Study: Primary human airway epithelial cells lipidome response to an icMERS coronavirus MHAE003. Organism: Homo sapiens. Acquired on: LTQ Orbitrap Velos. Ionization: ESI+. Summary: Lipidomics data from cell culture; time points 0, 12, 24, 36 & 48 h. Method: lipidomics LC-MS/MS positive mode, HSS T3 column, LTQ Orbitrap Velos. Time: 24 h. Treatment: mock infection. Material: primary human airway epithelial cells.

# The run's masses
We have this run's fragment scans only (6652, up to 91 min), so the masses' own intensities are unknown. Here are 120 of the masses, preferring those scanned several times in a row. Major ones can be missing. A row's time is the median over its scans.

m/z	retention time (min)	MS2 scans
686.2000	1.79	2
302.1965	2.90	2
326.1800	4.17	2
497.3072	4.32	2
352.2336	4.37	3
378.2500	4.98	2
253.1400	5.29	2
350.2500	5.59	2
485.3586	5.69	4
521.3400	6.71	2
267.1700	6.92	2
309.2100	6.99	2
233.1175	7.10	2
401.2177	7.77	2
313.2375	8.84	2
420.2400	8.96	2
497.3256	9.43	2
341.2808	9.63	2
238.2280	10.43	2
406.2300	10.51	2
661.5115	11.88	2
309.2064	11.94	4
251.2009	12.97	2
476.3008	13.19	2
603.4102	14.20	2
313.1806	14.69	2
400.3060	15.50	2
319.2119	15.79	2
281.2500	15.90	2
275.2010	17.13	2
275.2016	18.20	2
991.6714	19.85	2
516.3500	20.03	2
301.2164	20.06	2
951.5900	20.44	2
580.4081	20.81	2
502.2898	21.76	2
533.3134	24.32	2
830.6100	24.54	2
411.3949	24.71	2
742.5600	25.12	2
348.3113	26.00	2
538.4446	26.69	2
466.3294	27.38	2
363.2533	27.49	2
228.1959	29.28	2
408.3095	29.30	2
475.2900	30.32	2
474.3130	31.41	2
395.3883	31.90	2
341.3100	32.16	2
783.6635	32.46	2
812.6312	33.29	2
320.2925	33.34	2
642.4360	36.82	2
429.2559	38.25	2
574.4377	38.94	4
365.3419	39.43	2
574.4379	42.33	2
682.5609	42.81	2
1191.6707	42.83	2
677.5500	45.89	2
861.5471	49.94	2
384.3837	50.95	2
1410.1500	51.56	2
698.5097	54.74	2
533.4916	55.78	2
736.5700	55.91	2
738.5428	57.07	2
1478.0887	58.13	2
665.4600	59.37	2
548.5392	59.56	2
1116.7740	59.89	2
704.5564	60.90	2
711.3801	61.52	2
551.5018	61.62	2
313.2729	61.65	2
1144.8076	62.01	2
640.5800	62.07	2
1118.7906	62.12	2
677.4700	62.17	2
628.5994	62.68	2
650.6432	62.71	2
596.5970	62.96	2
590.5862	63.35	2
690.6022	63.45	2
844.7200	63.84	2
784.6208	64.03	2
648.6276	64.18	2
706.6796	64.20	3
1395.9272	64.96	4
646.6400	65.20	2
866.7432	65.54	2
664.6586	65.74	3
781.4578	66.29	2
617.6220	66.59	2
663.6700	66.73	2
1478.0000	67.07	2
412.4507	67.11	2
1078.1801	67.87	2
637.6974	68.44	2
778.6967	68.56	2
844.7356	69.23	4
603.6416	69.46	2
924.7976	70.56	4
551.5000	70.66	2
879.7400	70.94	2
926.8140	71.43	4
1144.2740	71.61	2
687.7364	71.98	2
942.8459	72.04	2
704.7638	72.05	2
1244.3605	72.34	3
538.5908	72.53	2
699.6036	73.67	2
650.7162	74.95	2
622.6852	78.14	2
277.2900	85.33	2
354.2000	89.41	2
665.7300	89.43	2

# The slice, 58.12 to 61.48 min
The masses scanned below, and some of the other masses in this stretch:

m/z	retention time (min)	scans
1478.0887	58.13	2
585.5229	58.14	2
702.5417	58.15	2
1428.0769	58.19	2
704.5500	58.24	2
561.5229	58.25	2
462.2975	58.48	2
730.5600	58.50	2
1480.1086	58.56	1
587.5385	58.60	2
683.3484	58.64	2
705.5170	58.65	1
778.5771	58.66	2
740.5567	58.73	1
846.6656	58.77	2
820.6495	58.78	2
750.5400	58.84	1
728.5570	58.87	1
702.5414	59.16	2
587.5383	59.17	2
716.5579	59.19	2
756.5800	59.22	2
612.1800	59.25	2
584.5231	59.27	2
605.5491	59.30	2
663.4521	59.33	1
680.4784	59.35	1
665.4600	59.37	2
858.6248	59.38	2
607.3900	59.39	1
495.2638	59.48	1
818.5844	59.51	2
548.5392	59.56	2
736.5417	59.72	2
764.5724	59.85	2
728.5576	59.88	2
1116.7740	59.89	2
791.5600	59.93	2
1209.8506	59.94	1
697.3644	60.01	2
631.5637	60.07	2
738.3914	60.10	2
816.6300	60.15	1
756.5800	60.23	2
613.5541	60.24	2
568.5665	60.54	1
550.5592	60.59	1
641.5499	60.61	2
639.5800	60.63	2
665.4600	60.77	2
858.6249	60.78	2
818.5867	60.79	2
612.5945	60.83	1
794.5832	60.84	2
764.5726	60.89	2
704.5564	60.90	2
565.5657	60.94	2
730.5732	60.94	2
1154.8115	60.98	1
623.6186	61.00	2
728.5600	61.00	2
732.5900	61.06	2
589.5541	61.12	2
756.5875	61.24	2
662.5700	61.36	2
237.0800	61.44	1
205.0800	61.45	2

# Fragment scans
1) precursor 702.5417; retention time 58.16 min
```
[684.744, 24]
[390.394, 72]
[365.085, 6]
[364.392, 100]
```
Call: Ion formula C39H77NO7P+; adduct and structure open. (p = 0.97) Likely class: Glycerophospholipids. This scan alone may not settle the call.

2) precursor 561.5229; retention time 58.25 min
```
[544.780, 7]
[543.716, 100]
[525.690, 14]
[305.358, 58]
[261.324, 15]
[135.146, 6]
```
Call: Best ion formula, uncertain: C37H69O3+. This scan alone may not settle the call. Some main peaks are unassigned, so the spectrum may be mixed.

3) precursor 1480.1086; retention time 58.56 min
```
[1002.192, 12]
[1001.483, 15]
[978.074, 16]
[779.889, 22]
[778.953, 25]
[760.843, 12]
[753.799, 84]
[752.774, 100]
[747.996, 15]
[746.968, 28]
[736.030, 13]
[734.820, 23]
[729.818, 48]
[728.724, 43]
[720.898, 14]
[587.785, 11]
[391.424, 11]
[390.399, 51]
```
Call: Best ion formula, uncertain: C84H157N2O14P2+. This ion alone may not settle the call. Some main peaks are unassigned, so the spectrum may be mixed.

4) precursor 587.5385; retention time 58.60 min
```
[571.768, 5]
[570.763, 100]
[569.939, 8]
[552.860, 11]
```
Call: Best ion formula, uncertain: C39H71O3+. This scan alone may not settle the call. Some main peaks are unassigned, so the spectrum may be mixed.

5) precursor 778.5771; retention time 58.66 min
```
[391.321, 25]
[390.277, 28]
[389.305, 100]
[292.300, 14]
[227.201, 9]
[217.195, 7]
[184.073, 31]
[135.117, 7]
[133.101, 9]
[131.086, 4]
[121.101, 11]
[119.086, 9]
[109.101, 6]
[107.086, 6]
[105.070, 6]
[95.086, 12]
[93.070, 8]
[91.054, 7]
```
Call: Ion formula C45H81NO7P+; adduct and structure open. (p = 0.96) Likely class: Glycerophospholipids.

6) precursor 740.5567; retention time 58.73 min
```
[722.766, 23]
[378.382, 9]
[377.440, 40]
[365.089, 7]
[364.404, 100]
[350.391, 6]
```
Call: Tentatively the lipid PC 34:2 (C42H80NO8P, [M+H-H2O]+). This scan alone may not settle the call. (p = 0.69)

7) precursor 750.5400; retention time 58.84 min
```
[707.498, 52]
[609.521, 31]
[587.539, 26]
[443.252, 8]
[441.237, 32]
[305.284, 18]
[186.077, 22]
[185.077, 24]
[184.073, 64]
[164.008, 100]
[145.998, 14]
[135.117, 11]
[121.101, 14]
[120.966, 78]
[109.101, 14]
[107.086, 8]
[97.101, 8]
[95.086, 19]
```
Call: Best ion formula, uncertain: C41H78NNaO7P+. (p = 0.85) Likely class: Glycerophospholipids. This scan alone may not settle the call.

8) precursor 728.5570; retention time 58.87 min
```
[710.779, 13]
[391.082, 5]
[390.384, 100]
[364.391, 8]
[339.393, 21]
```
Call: Best ion formula, uncertain: C41H79NO7P+. This scan alone may not settle the call. (p = 0.72)

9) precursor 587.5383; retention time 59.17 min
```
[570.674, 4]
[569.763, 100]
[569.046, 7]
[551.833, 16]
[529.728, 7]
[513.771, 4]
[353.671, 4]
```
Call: Best ion formula, uncertain: C39H71O3+. This scan alone may not settle the call. Some main peaks are unassigned, so the spectrum may be mixed.

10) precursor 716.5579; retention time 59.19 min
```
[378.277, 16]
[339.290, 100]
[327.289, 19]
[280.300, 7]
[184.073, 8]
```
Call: Fragment formulas: 339.290 C21H39O3+, 327.289 C20H39O3+, 280.300 C19H38N+, 184.073 C5H15NO4P+. Ion formula C40H79NO7P+; adduct and structure open. (p = 1.00) Likely class: Glycerophospholipids.

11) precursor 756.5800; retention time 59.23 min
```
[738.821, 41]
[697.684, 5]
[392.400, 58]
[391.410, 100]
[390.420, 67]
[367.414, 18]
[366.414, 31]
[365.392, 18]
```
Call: Best ion formula, uncertain: C43H81NO7P+. What was isolated is the M+2 isotope of that ion.

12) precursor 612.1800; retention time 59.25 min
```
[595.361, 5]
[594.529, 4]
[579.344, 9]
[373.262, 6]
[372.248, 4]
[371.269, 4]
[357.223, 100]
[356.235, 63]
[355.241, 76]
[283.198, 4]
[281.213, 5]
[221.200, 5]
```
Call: Reads as siloxane background ion. This scan alone may not settle the call. (p = 0.93)

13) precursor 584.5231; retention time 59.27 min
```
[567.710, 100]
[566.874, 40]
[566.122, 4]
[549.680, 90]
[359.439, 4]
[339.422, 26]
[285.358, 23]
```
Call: Ion formula C35H70NO5+; adduct and structure open. This scan alone may not settle the call. Some main peaks are unassigned, so the spectrum may be mixed.

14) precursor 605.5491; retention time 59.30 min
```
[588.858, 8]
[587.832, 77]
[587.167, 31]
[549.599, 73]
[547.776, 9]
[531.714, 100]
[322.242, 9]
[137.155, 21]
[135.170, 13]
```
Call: Ion formula C39H73O4+; adduct and structure open. This scan alone may not settle the call.

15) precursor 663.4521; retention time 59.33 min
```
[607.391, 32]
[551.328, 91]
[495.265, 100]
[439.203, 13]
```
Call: Assigned ions: 551.328 C34H48O4P+, 495.265 C30H40O4P+. Likely Tris(2,4-di-tert-butylphenyl)phosphate, CC(C)(C)c1ccc(OP(=O)(Oc2ccc(C(C)(C)C)cc2C(C)(C)C)Oc2ccc(C(C)(C)C)cc2C(C)(C)C)c(C(C)(C)C)c1 (C42H63O4P, [M+H]+). (p = 0.80). Likely class: Organic phosphoric acids and derivatives.
Possible structures for C42H63O4P [M+H]+ (probability):
  80% Tris(2,4-di-tert-butylphenyl)phosphate, CC(C)(C)c1ccc(OP(=O)(Oc2ccc(C(C)(C)C)cc2C(C)(C)C)Oc2ccc(C(C)(C)C)cc2C(C)(C)C)c(C(C)(C)C)c1
  4% tris(3,5-ditert-butylphenyl) phosphate, CC(C)(C)c1cc(OP(=O)(Oc2cc(C(C)(C)C)cc(C(C)(C)C)c2)Oc2cc(C(C)(C)C)cc(C(C)(C)C)c2)cc(C(C)(C)C)c1
  16% something else

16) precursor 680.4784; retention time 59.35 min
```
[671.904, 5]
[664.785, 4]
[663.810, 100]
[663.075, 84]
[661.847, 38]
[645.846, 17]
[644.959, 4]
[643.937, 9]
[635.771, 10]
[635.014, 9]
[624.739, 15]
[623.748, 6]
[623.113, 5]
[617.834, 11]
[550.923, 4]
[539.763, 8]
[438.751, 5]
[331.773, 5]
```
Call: Best ion formula, uncertain: C42H67NO4P+. This ion alone may not settle the call. Some main peaks are unassigned, so the spectrum may be mixed.

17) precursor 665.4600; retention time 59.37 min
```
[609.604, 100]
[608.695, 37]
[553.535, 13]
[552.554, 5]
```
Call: Best ion formula, uncertain: C42H64O4P+. What was isolated is the M+2 isotope of that ion.

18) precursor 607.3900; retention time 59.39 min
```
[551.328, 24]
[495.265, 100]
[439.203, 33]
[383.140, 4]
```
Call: Peaks explained: 551.328 C34H48O4P+, 495.265 C30H40O4P+, 439.203 C26H32O4P+, 383.140 C22H24O4P+. Ion C38H56O4P+, likely [M+H]+ of C38H55O4P; structure open. (p = 0.88). Likely class: Organic phosphoric acids and derivatives.
Possible structures for C38H55O4P [M+H]+ (probability):
  16% CC(C)(C)c1ccc(OP(=O)(Oc2ccc(C(C)(C)C)cc2C(C)(C)C)Oc2ccc(C(C)(C)C)cc2C(C)(C)C)cc1 (in silico)
  4% (2-tert-butylphenyl) bis(2,4-ditert-butylphenyl) phosphate, CC(C)(C)c1ccc(OP(=O)(Oc2ccccc2C(C)(C)C)Oc2ccc(C(C)(C)C)cc2C(C)(C)C)c(C(C)(C)C)c1
  80% something else

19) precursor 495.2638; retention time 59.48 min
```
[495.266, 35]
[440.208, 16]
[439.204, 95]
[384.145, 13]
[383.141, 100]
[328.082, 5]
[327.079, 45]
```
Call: Fragment formulas: 439.204 C26H32O4P+, 383.141 C22H24O4P+. Ion formula C30H40O4P+; adduct and structure open. (p = 1.00) Likely class: Organic phosphoric acids and derivatives.

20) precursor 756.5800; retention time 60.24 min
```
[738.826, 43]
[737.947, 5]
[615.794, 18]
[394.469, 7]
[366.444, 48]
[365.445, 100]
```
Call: Best ion formula, uncertain: C43H81NO7P+. What was isolated is the M+2 isotope of that ion.

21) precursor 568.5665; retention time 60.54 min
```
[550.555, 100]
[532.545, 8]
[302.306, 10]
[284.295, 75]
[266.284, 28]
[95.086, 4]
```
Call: C36H73NO3, seen as [M+H]+: Cer 36:0;O2. Belongs to ceramide.

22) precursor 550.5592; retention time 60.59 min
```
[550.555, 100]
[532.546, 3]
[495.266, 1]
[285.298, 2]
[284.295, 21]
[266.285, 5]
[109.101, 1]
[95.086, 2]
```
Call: Appears at about the same time as scan 21, and together they fit one molecule, C36H73NO3, as [M+H]+ there and [M+H-H2O]+ here. That would make the ion C36H72NO2+.

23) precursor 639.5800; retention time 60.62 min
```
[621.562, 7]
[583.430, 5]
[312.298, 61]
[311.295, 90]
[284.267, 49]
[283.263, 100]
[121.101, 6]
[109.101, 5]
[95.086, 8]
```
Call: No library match. Formula: undetermined. Low-mass fragments fit 121.101 C9H13+, 95.086 C7H11+.

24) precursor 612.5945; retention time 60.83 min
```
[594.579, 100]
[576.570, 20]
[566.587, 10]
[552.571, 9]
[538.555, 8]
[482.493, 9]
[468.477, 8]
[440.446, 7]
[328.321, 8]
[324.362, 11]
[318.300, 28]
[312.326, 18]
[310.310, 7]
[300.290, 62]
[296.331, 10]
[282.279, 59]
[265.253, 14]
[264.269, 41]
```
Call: Fragment formulas: 594.579 C38H76NO3+, 300.290 C18H38NO2+, 282.279 C18H36NO+. Ion C38H78NO4+, likely [M+H]+ of C38H77NO4; structure open. (p = 0.97) Likely class: Sphingolipids.

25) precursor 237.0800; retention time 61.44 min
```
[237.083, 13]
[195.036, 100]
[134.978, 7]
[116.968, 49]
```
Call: Reads as inorganic or metal-containing ion. (p = 0.93)

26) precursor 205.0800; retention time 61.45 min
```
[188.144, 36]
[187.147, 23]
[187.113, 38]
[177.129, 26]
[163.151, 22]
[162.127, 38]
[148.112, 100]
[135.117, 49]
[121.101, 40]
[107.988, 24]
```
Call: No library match. Formula: undetermined.

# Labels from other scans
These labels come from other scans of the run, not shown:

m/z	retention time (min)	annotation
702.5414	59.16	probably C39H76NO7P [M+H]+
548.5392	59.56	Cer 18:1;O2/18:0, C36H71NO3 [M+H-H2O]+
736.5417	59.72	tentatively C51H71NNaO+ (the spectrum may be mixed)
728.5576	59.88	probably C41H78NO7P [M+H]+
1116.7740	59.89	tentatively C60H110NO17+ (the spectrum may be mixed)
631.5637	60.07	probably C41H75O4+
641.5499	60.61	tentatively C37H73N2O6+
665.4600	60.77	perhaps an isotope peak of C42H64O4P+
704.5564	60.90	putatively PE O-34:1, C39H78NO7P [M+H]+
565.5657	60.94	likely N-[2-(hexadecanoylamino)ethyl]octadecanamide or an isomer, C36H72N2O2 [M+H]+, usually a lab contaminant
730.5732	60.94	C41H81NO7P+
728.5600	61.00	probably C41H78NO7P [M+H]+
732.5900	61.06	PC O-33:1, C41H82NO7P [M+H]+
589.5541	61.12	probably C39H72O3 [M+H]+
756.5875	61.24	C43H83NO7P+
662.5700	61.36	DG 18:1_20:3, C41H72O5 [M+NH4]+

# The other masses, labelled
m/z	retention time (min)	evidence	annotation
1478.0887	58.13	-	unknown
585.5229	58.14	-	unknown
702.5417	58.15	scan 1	probably C39H77NO7P+
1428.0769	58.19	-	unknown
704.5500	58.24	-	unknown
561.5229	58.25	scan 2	tentatively C37H69O3+ (the spectrum may be mixed)
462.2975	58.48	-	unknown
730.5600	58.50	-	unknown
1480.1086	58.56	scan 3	tentatively C84H157N2O14P2+ (the spectrum may be mixed)
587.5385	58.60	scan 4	tentatively C39H71O3+ (the spectrum may be mixed)
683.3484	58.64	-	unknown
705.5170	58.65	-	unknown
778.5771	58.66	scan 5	C45H81NO7P+
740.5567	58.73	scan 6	tentatively PC 34:2, C42H80NO8P [M+H-H2O]+
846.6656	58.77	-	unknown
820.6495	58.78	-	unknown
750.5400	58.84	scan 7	tentatively C41H78NNaO7P+
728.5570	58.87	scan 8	tentatively C41H79NO7P+
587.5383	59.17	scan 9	tentatively C39H71O3+ (the spectrum may be mixed)
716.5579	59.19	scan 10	C40H79NO7P+
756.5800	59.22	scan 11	perhaps an isotope peak of C43H81NO7P+
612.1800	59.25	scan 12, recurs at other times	probably a siloxane background ion (perhaps background, or a peak's tail)
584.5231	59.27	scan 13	probably C35H70NO5+ (the spectrum may be mixed)
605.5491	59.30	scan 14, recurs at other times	probably C39H73O4+ (perhaps background, or a peak's tail)
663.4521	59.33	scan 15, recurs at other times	likely Tris(2,4-di-tert-butylphenyl)phosphate, C42H63O4P [M+H]+, usually a lab contaminant (perhaps background, or a peak's tail)
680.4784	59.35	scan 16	tentatively C42H67NO4P+ (the spectrum may be mixed)
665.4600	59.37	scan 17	perhaps an isotope peak of C42H64O4P+
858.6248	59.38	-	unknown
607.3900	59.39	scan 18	probably C38H55O4P [M+H]+
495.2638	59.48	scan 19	C30H40O4P+
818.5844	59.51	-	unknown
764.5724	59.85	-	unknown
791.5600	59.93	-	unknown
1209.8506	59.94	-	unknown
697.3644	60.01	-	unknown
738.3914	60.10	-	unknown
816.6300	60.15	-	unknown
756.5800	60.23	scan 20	perhaps an isotope peak of C43H81NO7P+
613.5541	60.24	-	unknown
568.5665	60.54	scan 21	putatively Cer 36:0;O2, C36H73NO3 [M+H]+
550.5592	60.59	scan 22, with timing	probably [M+H-H2O]+ of the molecule that gives 568.5665 (putatively Cer 36:0;O2)
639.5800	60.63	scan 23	unknown
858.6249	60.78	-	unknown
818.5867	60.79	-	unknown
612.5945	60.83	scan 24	probably C38H77NO4 [M+H]+
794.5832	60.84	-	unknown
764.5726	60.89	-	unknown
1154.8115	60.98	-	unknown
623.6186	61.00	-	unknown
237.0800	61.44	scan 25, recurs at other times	probably an inorganic or metal-containing ion (perhaps background, or a peak's tail)
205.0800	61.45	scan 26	unknown

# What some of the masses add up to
- At 60.54 min, 2 masses probably come from one molecule, putatively Cer 36:0;O2 (C36H73NO3): 568.5665 [M+H]+ and 550.5592 [M+H-H2O]+.